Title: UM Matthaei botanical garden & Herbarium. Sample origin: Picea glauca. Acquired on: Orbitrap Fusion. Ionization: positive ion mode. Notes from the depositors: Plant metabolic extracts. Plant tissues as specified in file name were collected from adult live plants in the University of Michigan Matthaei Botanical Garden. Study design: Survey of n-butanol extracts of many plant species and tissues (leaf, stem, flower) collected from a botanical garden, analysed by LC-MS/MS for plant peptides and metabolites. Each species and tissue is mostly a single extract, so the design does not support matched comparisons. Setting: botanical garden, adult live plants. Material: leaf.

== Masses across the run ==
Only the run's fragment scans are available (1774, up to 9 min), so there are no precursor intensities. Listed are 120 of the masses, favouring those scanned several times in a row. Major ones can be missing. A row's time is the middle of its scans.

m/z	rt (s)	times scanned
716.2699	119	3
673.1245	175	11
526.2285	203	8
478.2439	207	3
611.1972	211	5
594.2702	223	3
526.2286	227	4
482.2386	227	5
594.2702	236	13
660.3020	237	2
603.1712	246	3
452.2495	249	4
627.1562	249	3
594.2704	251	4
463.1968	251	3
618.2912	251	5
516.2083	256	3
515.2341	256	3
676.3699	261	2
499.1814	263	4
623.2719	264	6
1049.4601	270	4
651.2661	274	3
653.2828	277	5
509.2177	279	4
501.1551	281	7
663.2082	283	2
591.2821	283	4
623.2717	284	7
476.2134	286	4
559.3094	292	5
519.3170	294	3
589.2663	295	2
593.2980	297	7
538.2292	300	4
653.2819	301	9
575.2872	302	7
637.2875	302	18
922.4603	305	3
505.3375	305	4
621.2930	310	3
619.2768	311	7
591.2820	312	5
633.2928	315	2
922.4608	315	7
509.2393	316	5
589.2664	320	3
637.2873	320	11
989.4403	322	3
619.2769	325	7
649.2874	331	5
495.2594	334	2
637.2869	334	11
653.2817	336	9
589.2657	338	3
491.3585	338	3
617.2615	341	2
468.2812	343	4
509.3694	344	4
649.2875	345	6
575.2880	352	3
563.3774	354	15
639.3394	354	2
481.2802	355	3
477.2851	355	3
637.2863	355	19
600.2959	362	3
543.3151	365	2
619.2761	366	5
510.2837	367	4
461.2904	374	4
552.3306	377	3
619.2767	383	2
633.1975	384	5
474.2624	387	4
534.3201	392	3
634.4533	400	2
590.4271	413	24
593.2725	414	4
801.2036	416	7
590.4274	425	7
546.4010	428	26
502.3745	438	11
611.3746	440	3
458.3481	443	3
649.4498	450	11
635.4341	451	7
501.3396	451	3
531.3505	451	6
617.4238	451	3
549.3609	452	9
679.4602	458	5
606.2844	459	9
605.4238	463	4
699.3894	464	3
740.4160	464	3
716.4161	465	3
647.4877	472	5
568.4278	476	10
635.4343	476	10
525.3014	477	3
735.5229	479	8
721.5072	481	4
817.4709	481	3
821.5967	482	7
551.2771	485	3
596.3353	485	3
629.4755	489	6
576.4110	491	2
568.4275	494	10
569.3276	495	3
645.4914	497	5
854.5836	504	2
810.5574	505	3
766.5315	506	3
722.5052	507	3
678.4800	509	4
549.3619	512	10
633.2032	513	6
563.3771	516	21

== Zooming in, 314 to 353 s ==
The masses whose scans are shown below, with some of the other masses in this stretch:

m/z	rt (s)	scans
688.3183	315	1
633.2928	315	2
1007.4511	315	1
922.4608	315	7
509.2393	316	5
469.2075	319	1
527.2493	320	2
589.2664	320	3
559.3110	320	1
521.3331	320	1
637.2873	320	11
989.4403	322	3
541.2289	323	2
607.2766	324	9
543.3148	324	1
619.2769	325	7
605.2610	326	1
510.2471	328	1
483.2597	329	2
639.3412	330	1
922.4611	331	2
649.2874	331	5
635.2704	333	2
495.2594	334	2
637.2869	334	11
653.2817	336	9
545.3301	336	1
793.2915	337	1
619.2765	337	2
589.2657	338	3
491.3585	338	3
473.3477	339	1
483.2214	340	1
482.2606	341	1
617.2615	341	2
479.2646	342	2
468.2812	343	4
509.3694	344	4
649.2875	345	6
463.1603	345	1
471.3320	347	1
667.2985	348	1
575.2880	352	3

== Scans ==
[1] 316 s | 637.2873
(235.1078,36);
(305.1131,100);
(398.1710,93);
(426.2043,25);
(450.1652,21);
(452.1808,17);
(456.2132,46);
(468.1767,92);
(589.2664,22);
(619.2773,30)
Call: Best ion formula, uncertain: C32H45O13+. This scan alone may not settle the call. Some main peaks are unassigned, so the spectrum may be mixed.

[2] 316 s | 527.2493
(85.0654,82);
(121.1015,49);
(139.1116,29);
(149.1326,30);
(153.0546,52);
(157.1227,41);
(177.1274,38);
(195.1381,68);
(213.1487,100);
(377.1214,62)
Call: Fragments: 213.1487 C12H21O3+, 195.1381 C12H19O2+, 153.0546 C8H9O3+, 85.0654 C5H9O+. Best ion formula, uncertain: C26H39O11+. Estimated probability 0.65.

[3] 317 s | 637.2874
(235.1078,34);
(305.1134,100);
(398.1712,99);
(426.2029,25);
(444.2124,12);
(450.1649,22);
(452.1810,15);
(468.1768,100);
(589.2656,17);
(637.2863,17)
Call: Best ion formula, uncertain: C32H45O13+. This scan alone may not settle the call. Some main peaks are unassigned, so the spectrum may be mixed.

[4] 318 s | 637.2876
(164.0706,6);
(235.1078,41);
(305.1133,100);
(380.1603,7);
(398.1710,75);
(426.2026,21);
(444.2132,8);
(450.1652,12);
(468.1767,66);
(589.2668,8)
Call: Best ion formula, uncertain: C32H45O13+. This scan alone may not settle the call. Some main peaks are unassigned, so the spectrum may be mixed.

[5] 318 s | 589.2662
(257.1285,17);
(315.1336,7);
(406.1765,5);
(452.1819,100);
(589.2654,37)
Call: Likely formula C32H36N4O7 ([M+H]+, ion C32H37N4O7+). Estimated probability 0.91. Class: Tetrapyrroles and derivatives. This scan alone may not settle the call.

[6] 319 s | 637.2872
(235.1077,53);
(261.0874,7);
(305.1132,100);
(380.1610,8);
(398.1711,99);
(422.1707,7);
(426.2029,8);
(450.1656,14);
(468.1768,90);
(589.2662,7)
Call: Best ion formula, uncertain: C32H45O13+. This scan alone may not settle the call. Some main peaks are unassigned, so the spectrum may be mixed.

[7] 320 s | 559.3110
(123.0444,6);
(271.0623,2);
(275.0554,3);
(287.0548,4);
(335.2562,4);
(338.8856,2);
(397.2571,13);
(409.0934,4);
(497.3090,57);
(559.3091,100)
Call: Best ion formula, uncertain: C26H48NaO11+. This scan alone may not settle the call. Estimated probability 0.72.
Possible structures for C26H48O11 [M+Na]+ (probability): glas#24, CC(CCCCCCCCCCCC(=O)OC1OC(CO)C(O)C(O)C1O)OC1OC(C)C(O)CC1O 17%; COC1CC(CC(CO)C(CO)CC2CCC(OC3OC(CO)C(O)C(O)C3O)C(OC)C2)CCC1O 3%; not listed 80%

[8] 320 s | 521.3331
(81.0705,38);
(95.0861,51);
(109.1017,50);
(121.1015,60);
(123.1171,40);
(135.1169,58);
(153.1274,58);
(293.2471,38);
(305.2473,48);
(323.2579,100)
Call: Tentative formulas, best first: C27H45N4O6+, score 0.15. By mass alone: 135.1169 C10H15+, 123.1171 C9H15+, 121.1015 C9H13+, 109.1017 C8H13+, 95.0861 C7H11+.

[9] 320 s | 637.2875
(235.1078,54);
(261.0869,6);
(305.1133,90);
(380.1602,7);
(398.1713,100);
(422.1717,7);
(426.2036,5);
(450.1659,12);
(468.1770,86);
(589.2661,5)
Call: Best ion formula, uncertain: C32H45O13+. This scan alone may not settle the call. Some main peaks are unassigned, so the spectrum may be mixed.

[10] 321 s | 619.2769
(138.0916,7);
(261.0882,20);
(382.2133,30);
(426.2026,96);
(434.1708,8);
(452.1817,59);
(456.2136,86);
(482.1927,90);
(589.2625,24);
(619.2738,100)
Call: Best ion formula, uncertain: C33H39N4O8+. This scan alone may not settle the call. Estimated probability 0.74.

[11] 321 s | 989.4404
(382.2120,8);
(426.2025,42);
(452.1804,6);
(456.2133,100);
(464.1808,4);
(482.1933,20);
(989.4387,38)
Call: Best ion formula, uncertain: C48H70NaO20+. This ion alone may not settle the call. Estimated probability 0.52.

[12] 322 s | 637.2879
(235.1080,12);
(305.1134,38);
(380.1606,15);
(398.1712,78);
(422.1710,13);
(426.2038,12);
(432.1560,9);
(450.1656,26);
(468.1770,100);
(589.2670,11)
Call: Best ion formula, uncertain: C32H45O13+. This scan alone may not settle the call. Some main peaks are unassigned, so the spectrum may be mixed.

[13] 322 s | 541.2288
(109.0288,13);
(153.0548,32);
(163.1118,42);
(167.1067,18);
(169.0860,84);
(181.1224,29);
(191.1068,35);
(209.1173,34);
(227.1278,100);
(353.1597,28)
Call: Assigned ions: 227.1278 C12H19O4+, 191.1068 C12H15O2+, 169.0860 C9H13O3+, 163.1118 C11H15O+. Likely formula C26H36O12 ([M+H]+, ion C26H37O12+). Estimated probability 0.77.

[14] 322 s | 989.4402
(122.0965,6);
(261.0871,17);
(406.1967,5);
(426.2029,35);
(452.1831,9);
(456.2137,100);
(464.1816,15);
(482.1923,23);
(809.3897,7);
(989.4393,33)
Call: Likely formula C25H34O10 ([2M+H]+, ion C50H69O20+). This ion alone may not settle the call. Estimated probability 0.76.

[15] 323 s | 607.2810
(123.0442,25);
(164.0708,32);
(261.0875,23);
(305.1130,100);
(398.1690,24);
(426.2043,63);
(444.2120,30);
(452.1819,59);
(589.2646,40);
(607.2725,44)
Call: By mass alone: 123.0442 C7H7O2+.

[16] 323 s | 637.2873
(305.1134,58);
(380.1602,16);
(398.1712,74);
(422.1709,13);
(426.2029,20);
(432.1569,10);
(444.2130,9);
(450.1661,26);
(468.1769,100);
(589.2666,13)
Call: Best ion formula, uncertain: C32H45O13+. This scan alone may not settle the call. Some main peaks are unassigned, so the spectrum may be mixed.

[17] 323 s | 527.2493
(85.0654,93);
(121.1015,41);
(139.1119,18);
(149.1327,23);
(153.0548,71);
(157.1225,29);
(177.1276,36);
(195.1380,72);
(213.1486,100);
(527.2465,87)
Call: Assigned ions: 213.1486 C12H21O3+, 195.1380 C12H19O2+, 153.0548 C8H9O3+, 85.0654 C5H9O+. Best ion formula, uncertain: C26H39O11+. Estimated probability 0.65.

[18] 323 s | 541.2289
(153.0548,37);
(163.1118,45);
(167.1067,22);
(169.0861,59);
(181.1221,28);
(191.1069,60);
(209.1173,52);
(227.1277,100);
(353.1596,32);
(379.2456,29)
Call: Fragments: 227.1277 C12H19O4+, 191.1069 C12H15O2+, 169.0861 C9H13O3+. Likely formula C26H36O12 ([M+H]+, ion C26H37O12+). Estimated probability 0.77.

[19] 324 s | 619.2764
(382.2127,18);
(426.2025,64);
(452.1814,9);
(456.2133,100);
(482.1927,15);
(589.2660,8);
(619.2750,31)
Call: Best ion formula, uncertain: C33H39N4O8+. This scan alone may not settle the call. Estimated probability 0.74.

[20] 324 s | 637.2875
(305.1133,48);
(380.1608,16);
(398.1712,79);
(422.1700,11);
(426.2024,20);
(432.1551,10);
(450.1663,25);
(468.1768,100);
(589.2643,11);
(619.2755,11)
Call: Best ion formula, uncertain: C32H45O13+. This scan alone may not settle the call. Some main peaks are unassigned, so the spectrum may be mixed.

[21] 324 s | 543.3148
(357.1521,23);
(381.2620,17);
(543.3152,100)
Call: Best ion formula, uncertain: C26H48NaO10+. Estimated probability 0.81.

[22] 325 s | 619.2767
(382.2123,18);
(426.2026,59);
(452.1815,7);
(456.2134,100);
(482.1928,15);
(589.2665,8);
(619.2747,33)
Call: Best ion formula, uncertain: C33H39N4O8+. This scan alone may not settle the call. Estimated probability 0.74.

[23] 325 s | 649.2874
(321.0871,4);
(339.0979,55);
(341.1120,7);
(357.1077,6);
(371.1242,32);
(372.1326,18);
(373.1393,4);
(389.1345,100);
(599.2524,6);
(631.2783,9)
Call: Fragment formulas: 389.1345 C19H21N2O7+, 371.1242 C19H19N2O6+, 339.0979 C18H15N2O5+. Best ion formula, uncertain: C34H41N4O9+. Estimated probability 0.65.

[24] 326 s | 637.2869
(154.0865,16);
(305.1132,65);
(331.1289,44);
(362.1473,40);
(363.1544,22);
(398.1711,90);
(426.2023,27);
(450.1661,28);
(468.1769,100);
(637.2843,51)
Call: Best ion formula, uncertain: C32H45O13+. This scan alone may not settle the call. Some main peaks are unassigned, so the spectrum may be mixed.

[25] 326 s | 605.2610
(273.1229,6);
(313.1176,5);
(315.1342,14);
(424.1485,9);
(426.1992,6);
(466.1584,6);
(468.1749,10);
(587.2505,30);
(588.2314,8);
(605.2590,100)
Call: Best ion formula, uncertain: C32H37N4O8+. This scan alone may not settle the call. Estimated probability 0.68.

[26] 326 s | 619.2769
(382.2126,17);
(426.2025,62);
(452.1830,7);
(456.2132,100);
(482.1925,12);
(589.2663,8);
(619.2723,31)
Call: Best ion formula, uncertain: C33H39N4O8+. This scan alone may not settle the call. Estimated probability 0.74.

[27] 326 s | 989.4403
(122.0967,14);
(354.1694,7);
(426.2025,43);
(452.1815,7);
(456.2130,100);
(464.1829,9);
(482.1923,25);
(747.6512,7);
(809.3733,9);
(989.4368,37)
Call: Likely formula C25H34O10 ([2M+H]+, ion C50H69O20+). This ion alone may not settle the call. Estimated probability 0.74.

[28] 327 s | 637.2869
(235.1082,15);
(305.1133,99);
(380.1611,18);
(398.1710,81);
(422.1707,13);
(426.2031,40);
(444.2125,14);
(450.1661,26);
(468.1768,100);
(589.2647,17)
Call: Best ion formula, uncertain: C32H45O13+. This scan alone may not settle the call. Some main peaks are unassigned, so the spectrum may be mixed.

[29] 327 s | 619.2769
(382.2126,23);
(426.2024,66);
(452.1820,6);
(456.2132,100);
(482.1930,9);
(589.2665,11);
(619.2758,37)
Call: Best ion formula, uncertain: C33H39N4O8+. This scan alone may not settle the call. Estimated probability 0.73.

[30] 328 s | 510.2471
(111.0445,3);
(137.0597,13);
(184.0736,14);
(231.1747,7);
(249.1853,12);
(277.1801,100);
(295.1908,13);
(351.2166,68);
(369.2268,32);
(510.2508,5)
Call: Tentative formulas, best first: C29H36NO7+, score 0.60; C27H37NNaO7+, score 0.27. If right, neutral C29H35NO7, [M+H]+. If C29H36NO7+: assigned product ions: 351.2166 C20H31O5+, 295.1908 C17H27O4+, 277.1801 C17H25O3+, 137.0597 C8H9O2+.

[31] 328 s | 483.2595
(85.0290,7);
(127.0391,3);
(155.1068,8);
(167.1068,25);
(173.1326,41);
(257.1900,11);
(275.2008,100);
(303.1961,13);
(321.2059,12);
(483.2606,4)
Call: Tentative formulas, best first: C25H39O9+, score 0.82. If C25H39O9+: assigned product ions: 275.2008 C18H27O2+, 173.1326 C13H17+. Losses from the precursor: C6H10O5 to 321.2059, C6H12O6 to 303.1961.

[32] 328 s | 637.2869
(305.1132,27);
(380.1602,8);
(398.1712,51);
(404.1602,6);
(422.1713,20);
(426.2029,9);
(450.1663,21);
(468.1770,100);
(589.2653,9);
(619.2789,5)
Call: Best ion formula, uncertain: C32H45O13+. This scan alone may not settle the call. Some main peaks are unassigned, so the spectrum may be mixed.

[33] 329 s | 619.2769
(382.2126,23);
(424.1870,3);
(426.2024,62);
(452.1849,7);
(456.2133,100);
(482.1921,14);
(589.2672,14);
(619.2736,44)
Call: Best ion formula, uncertain: C33H39N4O8+. This scan alone may not settle the call. Estimated probability 0.70.

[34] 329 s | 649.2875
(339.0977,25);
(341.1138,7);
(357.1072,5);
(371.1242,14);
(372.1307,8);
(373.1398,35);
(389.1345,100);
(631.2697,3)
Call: Assigned ions: 389.1345 C19H21N2O7+, 373.1398 C19H21N2O6+, 371.1242 C19H19N2O6+, 339.0977 C18H15N2O5+. Best ion formula, uncertain: C34H41N4O9+. Estimated probability 0.65.

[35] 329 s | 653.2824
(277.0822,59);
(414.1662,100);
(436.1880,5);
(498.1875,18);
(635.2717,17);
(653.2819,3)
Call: Best ion formula, uncertain: C32H45O14+. This scan alone may not settle the call. Estimated probability 0.58.

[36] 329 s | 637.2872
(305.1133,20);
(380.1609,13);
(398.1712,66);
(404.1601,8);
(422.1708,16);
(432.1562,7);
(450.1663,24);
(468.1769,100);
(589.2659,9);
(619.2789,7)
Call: Best ion formula, uncertain: C32H45O13+. This scan alone may not settle the call. Some main peaks are unassigned, so the spectrum may be mixed.

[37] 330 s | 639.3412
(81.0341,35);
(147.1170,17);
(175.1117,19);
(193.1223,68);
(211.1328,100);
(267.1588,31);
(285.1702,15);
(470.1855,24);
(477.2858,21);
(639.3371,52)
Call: By mass alone: 147.1170 C11H15+, 81.0341 C5H5O+.

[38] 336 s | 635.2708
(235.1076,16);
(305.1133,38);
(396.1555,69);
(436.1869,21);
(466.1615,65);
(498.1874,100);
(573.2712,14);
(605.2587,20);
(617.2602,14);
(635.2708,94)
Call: Best ion formula, uncertain: C33H39N4O9+. This scan alone may not settle the call. Estimated probability 0.71.

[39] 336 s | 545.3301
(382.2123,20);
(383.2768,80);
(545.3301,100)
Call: Losses from the precursor: C6H10O5 to 383.2768.

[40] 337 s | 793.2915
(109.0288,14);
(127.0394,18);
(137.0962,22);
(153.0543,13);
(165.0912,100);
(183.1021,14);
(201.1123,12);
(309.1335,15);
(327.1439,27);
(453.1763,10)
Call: By mass alone: 137.0962 C9H13O+, 127.0394 C6H7O3+, 109.0288 C6H5O2+.

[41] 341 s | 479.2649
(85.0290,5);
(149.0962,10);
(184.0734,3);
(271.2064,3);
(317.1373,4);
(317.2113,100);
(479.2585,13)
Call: Fragment formulas: 317.2113 C20H29O3+, 149.0962 C10H13O+. Best ion formula, uncertain: C26H39O8+. Estimated probability 0.51.

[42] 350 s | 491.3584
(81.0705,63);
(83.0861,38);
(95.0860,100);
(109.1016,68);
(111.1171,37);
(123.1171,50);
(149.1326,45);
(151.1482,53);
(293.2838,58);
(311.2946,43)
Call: Tentative formulas, best first: C26H51O8+, score 0.75. If right, neutral C26H50O8, [M+H]+. Losses from the precursor: C6H12O6 to 311.2946. By mass alone: 151.1482 C11H19+, 123.1171 C9H15+, 109.1016 C8H13+, 95.0860 C7H11+, 81.0705 C6H9+.

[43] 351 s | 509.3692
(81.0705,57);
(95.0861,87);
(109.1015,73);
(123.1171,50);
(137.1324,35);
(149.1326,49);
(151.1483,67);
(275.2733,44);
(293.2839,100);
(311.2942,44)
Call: Best ion formula, uncertain: C26H53O9+. Estimated probability 0.58.

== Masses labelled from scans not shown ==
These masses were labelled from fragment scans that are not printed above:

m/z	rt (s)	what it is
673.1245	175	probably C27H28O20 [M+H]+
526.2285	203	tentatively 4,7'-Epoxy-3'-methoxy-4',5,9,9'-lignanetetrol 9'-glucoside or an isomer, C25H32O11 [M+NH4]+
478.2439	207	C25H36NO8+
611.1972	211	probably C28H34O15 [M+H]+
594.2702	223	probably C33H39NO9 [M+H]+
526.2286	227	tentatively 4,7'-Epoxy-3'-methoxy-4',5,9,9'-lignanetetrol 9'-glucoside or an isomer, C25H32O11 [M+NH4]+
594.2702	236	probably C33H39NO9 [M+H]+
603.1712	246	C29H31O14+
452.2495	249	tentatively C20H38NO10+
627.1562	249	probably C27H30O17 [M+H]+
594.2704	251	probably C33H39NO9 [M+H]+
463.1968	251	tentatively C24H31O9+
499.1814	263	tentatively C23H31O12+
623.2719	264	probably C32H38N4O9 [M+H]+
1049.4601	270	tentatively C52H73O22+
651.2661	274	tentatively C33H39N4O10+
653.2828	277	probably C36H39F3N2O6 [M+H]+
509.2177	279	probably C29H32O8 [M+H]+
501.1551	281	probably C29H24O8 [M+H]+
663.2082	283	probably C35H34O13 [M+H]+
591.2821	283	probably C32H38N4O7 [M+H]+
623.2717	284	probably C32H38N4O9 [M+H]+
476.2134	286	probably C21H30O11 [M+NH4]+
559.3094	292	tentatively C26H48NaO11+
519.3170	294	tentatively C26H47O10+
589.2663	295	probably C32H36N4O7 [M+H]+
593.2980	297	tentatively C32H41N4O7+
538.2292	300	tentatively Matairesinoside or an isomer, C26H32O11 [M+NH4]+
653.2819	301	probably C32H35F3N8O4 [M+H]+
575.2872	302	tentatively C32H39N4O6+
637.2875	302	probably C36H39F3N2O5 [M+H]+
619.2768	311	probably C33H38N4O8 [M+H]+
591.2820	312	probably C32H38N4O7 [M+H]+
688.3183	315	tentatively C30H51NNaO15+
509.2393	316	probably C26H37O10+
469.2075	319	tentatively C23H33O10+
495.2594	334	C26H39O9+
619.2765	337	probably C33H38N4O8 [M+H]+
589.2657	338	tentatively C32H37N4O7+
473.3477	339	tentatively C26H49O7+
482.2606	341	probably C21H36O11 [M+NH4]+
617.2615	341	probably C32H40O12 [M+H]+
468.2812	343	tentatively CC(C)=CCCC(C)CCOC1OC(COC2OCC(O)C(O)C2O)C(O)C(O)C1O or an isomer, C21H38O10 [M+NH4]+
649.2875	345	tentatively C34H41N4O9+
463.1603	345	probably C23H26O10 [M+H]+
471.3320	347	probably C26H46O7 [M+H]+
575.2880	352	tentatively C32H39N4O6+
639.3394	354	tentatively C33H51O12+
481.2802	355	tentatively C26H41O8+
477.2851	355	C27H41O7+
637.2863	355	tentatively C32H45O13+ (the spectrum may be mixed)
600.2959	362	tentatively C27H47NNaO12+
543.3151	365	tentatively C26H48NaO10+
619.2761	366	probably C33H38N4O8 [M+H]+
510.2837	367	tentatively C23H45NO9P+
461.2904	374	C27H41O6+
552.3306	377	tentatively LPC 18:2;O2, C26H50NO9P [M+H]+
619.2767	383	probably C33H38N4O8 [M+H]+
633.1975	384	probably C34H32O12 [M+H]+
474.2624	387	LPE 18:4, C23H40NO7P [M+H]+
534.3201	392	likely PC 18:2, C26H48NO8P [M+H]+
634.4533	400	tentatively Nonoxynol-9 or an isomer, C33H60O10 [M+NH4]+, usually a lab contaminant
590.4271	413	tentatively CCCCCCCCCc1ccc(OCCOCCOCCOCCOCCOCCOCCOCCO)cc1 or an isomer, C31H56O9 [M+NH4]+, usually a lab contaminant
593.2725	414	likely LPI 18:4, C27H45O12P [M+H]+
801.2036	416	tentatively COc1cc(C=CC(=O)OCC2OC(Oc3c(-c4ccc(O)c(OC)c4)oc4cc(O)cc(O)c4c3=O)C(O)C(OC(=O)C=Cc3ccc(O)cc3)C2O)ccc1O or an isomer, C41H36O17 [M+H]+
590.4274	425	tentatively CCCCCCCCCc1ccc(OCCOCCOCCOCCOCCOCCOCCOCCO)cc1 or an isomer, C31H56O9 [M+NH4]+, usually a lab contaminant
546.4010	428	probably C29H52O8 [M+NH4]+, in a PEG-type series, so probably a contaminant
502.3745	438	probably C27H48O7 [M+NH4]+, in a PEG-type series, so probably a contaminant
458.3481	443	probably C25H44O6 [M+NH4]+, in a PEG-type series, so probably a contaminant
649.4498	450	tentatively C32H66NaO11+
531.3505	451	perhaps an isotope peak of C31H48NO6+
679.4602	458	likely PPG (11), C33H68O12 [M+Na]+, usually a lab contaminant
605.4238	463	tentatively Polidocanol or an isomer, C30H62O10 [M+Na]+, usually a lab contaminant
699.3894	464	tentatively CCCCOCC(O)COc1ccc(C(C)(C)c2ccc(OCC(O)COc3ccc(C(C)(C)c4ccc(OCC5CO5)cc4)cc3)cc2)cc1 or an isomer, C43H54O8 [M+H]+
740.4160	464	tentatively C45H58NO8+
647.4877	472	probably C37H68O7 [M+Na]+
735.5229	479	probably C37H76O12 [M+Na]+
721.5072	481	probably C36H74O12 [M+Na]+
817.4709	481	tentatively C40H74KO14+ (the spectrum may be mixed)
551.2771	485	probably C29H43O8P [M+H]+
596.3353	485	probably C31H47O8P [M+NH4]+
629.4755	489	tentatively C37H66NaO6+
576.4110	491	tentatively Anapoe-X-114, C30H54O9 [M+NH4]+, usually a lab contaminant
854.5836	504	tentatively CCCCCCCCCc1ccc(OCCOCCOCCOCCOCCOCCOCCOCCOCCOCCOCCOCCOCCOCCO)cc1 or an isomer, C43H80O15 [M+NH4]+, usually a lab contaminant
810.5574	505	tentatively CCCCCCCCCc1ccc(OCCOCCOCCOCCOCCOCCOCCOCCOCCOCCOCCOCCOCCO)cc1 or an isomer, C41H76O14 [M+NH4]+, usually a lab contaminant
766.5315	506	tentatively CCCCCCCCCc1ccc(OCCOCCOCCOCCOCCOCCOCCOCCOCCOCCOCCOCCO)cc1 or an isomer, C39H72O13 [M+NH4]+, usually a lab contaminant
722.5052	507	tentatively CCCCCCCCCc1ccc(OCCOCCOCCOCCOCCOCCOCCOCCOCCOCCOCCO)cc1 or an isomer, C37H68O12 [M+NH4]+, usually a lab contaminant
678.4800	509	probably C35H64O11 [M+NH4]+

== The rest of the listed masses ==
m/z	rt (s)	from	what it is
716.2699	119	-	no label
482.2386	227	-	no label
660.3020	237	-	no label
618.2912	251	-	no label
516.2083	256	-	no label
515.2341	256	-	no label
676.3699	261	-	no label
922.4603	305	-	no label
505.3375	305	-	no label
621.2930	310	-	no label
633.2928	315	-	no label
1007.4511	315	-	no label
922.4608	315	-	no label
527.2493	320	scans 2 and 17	tentatively C26H39O11+
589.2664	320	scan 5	probably C32H36N4O7 [M+H]+
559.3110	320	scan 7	tentatively C26H48NaO11+
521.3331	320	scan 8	no label
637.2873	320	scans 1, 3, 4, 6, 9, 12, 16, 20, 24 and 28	tentatively C32H45O13+ (the spectrum may be mixed)
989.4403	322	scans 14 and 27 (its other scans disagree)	probably C25H34O10 [2M+H]+
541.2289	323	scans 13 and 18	probably C26H36O12 [M+H]+
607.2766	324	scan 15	no label
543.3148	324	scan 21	tentatively C26H48NaO10+
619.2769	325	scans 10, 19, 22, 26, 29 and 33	tentatively C33H39N4O8+
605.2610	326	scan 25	tentatively C32H37N4O8+
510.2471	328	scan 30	no label
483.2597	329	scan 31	no label
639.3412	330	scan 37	no label
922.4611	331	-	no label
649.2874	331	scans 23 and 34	tentatively C34H41N4O9+
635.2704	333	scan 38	tentatively C33H39N4O9+
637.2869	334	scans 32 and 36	tentatively C32H45O13+ (the spectrum may be mixed)
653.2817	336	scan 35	tentatively C32H45O14+
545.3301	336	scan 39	no label
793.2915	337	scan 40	no label
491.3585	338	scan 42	no label
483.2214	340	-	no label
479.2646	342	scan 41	tentatively C26H39O8+
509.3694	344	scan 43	tentatively C26H53O9+
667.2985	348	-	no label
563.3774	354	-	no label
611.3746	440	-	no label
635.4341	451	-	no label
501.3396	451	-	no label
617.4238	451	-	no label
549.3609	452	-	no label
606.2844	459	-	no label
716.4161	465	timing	probably [M+NH4]+ of the molecule that gives 699.3894 (C43H54O8)
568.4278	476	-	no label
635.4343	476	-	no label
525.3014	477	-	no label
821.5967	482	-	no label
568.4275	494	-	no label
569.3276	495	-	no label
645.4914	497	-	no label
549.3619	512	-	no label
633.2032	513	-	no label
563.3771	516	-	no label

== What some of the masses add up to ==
- At 464 s, 2 masses probably come from one molecule, tentatively CCCCOCC(O)COc1ccc(C(C)(C)c2ccc(OCC(O)COc3ccc(C(C)(C)c4ccc(OCC5CO5)cc4)cc3)cc2)cc1 or an isomer (C43H54O8): 699.3894 [M+H]+ and 716.4161 [M+NH4]+.